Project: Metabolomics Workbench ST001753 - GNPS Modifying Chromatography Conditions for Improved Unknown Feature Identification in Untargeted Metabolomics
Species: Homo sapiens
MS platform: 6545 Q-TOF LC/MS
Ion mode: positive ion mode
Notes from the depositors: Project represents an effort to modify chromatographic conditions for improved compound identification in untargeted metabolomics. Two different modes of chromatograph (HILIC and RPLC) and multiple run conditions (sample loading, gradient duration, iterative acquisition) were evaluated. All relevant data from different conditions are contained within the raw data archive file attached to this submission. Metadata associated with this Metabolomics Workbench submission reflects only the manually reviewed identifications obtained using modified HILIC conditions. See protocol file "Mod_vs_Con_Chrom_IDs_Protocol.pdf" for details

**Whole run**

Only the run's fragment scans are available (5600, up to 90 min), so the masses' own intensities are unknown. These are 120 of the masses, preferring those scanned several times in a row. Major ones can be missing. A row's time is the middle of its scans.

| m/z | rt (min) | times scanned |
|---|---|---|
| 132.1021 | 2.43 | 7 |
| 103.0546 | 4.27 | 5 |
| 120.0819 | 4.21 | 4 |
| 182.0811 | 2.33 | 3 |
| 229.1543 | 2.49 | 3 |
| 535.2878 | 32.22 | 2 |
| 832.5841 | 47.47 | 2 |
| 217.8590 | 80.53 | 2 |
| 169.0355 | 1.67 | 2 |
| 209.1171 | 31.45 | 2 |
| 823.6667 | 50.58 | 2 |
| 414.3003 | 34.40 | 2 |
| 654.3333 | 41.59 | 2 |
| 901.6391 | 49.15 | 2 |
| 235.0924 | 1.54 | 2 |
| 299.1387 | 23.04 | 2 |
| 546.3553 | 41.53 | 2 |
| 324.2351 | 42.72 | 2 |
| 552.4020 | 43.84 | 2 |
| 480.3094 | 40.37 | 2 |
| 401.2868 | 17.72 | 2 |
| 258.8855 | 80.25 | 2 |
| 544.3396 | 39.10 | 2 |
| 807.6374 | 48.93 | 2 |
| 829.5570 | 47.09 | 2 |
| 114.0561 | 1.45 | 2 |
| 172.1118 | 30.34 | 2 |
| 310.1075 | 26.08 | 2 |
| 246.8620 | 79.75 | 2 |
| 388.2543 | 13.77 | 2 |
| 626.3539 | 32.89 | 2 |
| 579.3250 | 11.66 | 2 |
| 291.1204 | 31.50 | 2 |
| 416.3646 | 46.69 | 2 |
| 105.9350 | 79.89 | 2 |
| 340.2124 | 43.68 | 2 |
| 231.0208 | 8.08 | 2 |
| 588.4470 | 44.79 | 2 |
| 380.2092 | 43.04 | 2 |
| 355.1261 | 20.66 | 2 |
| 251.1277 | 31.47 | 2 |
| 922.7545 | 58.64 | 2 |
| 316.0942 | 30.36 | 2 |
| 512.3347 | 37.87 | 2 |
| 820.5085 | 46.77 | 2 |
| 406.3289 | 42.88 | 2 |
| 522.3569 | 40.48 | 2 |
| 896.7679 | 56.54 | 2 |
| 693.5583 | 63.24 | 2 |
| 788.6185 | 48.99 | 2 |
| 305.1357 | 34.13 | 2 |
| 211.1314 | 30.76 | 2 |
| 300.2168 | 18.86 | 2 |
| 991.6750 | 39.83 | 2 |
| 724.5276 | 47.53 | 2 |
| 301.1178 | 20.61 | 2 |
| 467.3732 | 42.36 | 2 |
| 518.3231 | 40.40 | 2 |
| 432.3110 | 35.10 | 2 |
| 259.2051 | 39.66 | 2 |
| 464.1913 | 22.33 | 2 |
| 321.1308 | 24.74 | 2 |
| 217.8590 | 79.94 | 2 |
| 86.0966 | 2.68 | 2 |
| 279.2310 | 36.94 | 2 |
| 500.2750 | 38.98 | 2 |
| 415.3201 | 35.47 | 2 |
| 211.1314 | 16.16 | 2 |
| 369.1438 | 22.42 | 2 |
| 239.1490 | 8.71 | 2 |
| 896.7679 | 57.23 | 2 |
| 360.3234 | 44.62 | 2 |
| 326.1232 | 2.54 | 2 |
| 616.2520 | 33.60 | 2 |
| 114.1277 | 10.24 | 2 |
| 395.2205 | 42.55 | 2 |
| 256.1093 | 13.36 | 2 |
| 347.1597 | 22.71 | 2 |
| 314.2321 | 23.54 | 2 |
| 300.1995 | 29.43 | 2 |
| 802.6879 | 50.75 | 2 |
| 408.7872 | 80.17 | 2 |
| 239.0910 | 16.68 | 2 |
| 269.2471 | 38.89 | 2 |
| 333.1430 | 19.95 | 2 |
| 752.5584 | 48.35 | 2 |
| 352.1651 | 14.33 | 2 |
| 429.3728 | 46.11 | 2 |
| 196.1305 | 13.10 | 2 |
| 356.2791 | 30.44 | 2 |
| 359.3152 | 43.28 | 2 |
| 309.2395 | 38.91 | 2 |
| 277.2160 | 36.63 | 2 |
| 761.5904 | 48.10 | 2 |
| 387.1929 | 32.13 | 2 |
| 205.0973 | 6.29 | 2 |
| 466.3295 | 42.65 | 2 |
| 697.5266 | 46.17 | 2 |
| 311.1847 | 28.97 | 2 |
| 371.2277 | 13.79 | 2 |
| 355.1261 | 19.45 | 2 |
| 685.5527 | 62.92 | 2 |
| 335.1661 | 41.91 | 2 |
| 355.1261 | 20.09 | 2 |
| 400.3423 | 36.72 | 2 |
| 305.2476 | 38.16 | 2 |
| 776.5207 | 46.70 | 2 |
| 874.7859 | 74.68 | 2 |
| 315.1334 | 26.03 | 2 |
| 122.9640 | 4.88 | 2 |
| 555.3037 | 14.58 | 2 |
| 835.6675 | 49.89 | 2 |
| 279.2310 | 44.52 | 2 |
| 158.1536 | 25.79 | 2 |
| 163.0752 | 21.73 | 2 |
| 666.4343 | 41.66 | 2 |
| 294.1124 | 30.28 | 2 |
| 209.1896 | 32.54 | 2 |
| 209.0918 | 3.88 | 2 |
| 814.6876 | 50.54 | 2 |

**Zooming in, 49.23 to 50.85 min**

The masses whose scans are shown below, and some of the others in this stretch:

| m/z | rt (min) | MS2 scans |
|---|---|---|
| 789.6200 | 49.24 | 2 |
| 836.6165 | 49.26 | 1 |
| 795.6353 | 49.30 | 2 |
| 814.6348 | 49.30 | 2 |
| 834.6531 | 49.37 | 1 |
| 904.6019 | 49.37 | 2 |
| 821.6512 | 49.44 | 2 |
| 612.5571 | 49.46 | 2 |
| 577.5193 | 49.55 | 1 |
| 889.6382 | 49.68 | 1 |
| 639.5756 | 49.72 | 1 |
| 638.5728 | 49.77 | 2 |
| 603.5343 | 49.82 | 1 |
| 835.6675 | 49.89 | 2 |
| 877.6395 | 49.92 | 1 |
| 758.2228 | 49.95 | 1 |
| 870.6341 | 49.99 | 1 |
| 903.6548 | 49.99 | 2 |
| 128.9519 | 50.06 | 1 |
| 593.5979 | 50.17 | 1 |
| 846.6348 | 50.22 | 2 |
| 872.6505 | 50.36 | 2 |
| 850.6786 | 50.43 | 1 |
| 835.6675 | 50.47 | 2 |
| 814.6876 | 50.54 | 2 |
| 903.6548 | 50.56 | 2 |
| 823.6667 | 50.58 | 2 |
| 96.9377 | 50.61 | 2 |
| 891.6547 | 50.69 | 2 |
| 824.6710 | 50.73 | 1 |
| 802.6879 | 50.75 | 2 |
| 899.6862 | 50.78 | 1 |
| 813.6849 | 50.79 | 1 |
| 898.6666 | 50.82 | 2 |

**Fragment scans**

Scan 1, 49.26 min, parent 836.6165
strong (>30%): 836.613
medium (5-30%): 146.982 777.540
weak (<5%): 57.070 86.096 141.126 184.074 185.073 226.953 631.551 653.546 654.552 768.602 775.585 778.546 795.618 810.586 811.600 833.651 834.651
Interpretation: Ion formula probably C46H88NNaO8P+. Estimated probability 0.65.
Peaks: 57.070: C4H9+; 86.096: C5H12N+; 141.126: C9H17O+; 146.982: C2H5NaO4P+; 777.540: C43H79NaO8P+; 836.613: C46H88NNaO8P+ (precursor)

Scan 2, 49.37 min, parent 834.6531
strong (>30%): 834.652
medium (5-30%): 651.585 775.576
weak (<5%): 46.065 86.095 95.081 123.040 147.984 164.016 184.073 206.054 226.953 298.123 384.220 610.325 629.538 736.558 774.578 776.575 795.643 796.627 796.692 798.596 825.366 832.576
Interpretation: Mass differences fit C3H9N to 775.576. Low-mass fragments fit 86.095 C5H12N+, 46.065 C2H8N+.

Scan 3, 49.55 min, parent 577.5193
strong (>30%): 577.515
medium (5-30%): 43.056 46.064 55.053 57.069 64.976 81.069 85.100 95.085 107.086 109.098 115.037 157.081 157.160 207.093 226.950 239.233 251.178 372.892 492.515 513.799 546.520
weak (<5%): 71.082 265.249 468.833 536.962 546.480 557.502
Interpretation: Mass differences fit CH5N to 546.480. Low-mass fragments fit 157.160 C10H21O+, 107.086 C8H11+, 95.085 C7H11+, 85.100 C6H13+, 57.069 C4H9+, 55.053 C4H7+.

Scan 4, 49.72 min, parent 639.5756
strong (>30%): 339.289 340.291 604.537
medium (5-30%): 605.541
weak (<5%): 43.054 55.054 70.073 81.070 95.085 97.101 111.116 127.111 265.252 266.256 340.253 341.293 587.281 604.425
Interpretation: Ion formula probably C39H76NO5+.

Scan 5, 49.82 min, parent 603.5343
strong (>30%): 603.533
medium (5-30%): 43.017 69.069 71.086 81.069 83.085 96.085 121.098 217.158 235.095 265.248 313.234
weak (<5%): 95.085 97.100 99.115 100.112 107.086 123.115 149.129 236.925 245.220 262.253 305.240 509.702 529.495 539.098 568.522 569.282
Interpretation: Ion formula probably C39H71O4+. Estimated probability 0.76.
Peaks: 43.017: C2H3O+; 69.069: C5H9+; 71.086: C5H11+; 81.069: C6H9+; 83.085: C6H11+; 95.085: C7H11+; 97.100: C7H13+; 107.086: C8H11+; 217.158: C15H21O+; 529.495: C36H65O2+; 603.533: C39H71O4+ (precursor)

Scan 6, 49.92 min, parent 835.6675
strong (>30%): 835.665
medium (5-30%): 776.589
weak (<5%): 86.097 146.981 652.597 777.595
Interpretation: Lipid SM 42:2;O2 (C47H93N2O6P, [M+Na]+); chains and positions are not fixed. Estimated probability 0.98.
Peaks: 86.097: C5H12N+; 776.589: C44H84NNaO6P+; 835.665: C47H93N2NaO6P+ (precursor)

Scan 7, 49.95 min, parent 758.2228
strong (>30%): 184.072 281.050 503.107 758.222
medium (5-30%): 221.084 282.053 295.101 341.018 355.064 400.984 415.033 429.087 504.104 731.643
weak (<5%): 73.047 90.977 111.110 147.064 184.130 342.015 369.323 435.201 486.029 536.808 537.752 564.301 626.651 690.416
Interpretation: Reads as siloxane background ion. Estimated probability 0.95.

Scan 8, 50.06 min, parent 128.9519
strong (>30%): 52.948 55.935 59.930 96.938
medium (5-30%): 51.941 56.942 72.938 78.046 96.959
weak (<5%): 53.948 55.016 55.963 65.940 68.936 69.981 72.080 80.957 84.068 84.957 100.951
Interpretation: Reads as inorganic or metal-containing ion. Estimated probability 0.80.

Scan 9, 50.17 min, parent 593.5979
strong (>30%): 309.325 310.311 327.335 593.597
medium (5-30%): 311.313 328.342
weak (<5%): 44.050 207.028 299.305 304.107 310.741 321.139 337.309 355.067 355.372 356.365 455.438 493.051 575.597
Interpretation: Likely CCCCCCCCCCCCCCCCCC(=O)NCCNC(=O)CCCCCCCCCCCCCCCCC or a close isomer (C38H76N2O2, [M+H]+). Estimated probability 0.73.
Peaks: 44.050: C2H6N+; 299.305: C18H39N2O+; 309.325: C20H41N2+; 310.311: C20H40NO+; 327.335: C20H43N2O+; 593.597: C38H77N2O2+ (precursor)

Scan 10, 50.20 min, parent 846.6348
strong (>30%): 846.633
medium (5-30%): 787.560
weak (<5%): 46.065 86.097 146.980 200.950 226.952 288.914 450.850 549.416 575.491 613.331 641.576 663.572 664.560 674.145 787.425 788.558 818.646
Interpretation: Ion C48H90NNaO7P+, likely [M+Na]+ of C48H90NO7P; structure open. Estimated probability 0.92.
Peaks: 46.065: C2H8N+; 86.097: C5H12N+; 146.980: C2H5NaO4P+; 787.560: C45H81NaO7P+; 788.558: C44H80NNaO7P+; 818.646: C47H90NNaO6P+; 846.633: C48H90NNaO7P+ (precursor)

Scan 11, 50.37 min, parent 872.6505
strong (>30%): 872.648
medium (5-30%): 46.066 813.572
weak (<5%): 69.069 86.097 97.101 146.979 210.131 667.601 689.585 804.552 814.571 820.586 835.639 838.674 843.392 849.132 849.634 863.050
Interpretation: Ion C50H92NNaO7P+, likely [M+Na]+ of C50H92NO7P; structure open. A better scan would help confirm this. Estimated probability 0.86.
Peaks: 46.066: C2H8N+; 69.069: C5H9+; 86.097: C5H12N+; 97.101: C7H13+; 813.572: C47H83NaO7P+; 814.571: C46H82NNaO7P+; 872.648: C50H92NNaO7P+ (precursor)

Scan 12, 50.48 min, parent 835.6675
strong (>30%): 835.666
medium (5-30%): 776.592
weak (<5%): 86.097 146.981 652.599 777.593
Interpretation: Lipid SM 42:2;O2 (C47H93N2O6P, [M+Na]+); chains and positions are not fixed. Estimated probability 0.98.
Peaks: 86.097: C5H12N+; 776.592: C44H84NNaO6P+; 835.666: C47H93N2NaO6P+ (precursor)

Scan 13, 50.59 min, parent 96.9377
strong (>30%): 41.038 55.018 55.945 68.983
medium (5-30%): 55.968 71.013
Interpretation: Not annotated.

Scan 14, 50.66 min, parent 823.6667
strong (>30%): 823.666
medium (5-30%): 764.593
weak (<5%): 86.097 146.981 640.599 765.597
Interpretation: Ion C46H93N2NaO6P+, likely [M+Na]+ of C46H93N2O6P; structure open. Estimated probability 0.89.
Peaks: 86.097: C5H12N+; 764.593: C43H84NNaO6P+; 823.666: C46H93N2NaO6P+ (precursor)

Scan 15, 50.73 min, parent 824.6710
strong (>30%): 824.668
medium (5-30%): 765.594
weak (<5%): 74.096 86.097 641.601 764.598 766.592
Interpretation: Probably SM 41:1;O2, C46H93N2O6P, as [M+Na]+. What was isolated is the M+1 isotope of that ion. Estimated probability 0.76.

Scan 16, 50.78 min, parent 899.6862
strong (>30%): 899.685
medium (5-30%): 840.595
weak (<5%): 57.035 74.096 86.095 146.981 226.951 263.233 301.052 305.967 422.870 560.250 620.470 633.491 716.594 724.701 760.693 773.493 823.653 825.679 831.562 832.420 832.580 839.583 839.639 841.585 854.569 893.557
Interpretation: Low-mass fragments fit 74.096 C4H12N+, 57.035 C3H5O+.

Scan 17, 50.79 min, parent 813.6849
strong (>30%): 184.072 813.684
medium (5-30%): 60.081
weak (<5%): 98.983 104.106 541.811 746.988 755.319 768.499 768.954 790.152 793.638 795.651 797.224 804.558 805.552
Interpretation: [M+H]+ of SM 42:2;O2, C47H93N2O6P (rule-based lipid annotation). Only the total of carbons and double bonds is known.
Peaks: 60.081: C3H10N+; 98.983: H4O4P+; 104.106: C5H14NO+; 184.072: C5H15NO4P+; 813.684: C47H94N2O6P+ (precursor)

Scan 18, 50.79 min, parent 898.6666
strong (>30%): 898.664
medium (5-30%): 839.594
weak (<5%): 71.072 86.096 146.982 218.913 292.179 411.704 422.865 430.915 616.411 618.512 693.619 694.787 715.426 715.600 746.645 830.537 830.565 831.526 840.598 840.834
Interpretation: Ion C52H94NNaO7P+, likely [M+Na]+ of C52H94NO7P; structure open. Estimated probability 0.92.
Peaks: 86.096: C5H12N+; 146.982: C2H5NaO4P+; 839.594: C49H85NaO7P+; 898.664: C52H94NNaO7P+ (precursor)

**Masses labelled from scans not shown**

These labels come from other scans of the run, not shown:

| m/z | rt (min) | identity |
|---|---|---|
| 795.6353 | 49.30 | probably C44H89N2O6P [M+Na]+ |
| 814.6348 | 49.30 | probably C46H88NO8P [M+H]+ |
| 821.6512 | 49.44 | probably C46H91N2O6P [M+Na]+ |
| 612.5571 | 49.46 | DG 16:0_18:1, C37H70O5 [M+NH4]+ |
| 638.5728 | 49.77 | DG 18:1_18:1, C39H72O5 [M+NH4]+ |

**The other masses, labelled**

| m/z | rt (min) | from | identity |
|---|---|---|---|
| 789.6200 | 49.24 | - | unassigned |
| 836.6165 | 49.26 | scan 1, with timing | probably [M+Na]+ of the molecule that gives 814.6348 (C46H88NO8P) |
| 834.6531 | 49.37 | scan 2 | unassigned |
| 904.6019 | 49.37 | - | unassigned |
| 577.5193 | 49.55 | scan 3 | unassigned |
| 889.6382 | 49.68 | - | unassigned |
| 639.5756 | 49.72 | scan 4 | perhaps an isotope peak of C39H76NO5+ |
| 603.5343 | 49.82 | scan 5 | tentatively C39H71O4+ |
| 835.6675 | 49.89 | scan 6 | SM 42:2;O2, C47H93N2O6P [M+Na]+ |
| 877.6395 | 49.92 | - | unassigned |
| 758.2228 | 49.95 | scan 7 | probably a siloxane background ion |
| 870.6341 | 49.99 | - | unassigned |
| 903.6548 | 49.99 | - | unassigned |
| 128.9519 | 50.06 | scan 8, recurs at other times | probably an inorganic or metal-containing ion (perhaps background, or a peak's tail) |
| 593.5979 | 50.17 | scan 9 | likely CCCCCCCCCCCCCCCCCC(=O)NCCNC(=O)CCCCCCCCCCCCCCCCC or an isomer, C38H76N2O2 [M+H]+, usually a lab contaminant |
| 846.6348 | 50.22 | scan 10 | probably C48H90NO7P [M+Na]+ |
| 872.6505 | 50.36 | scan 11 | probably C50H92NO7P [M+Na]+ |
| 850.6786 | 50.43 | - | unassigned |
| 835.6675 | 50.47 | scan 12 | SM 42:2;O2, C47H93N2O6P [M+Na]+ |
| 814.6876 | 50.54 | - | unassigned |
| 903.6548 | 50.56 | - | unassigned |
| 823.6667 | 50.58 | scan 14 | probably C46H93N2O6P [M+Na]+ |
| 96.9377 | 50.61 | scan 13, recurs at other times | unassigned (perhaps background, or a peak's tail) |
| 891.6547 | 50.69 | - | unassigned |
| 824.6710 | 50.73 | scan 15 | perhaps an isotope peak of C46H93N2NaO6P+ |
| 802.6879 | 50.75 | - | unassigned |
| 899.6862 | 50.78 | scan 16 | unassigned |
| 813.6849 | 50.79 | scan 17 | SM 42:2;O2, C47H93N2O6P [M+H]+ |
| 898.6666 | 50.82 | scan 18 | probably C52H94NO7P [M+Na]+ |

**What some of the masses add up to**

- At 49.30 min, 2 masses probably come from one molecule, C46H88NO8P: 814.6348 [M+H]+ and 836.6165 [M+Na]+.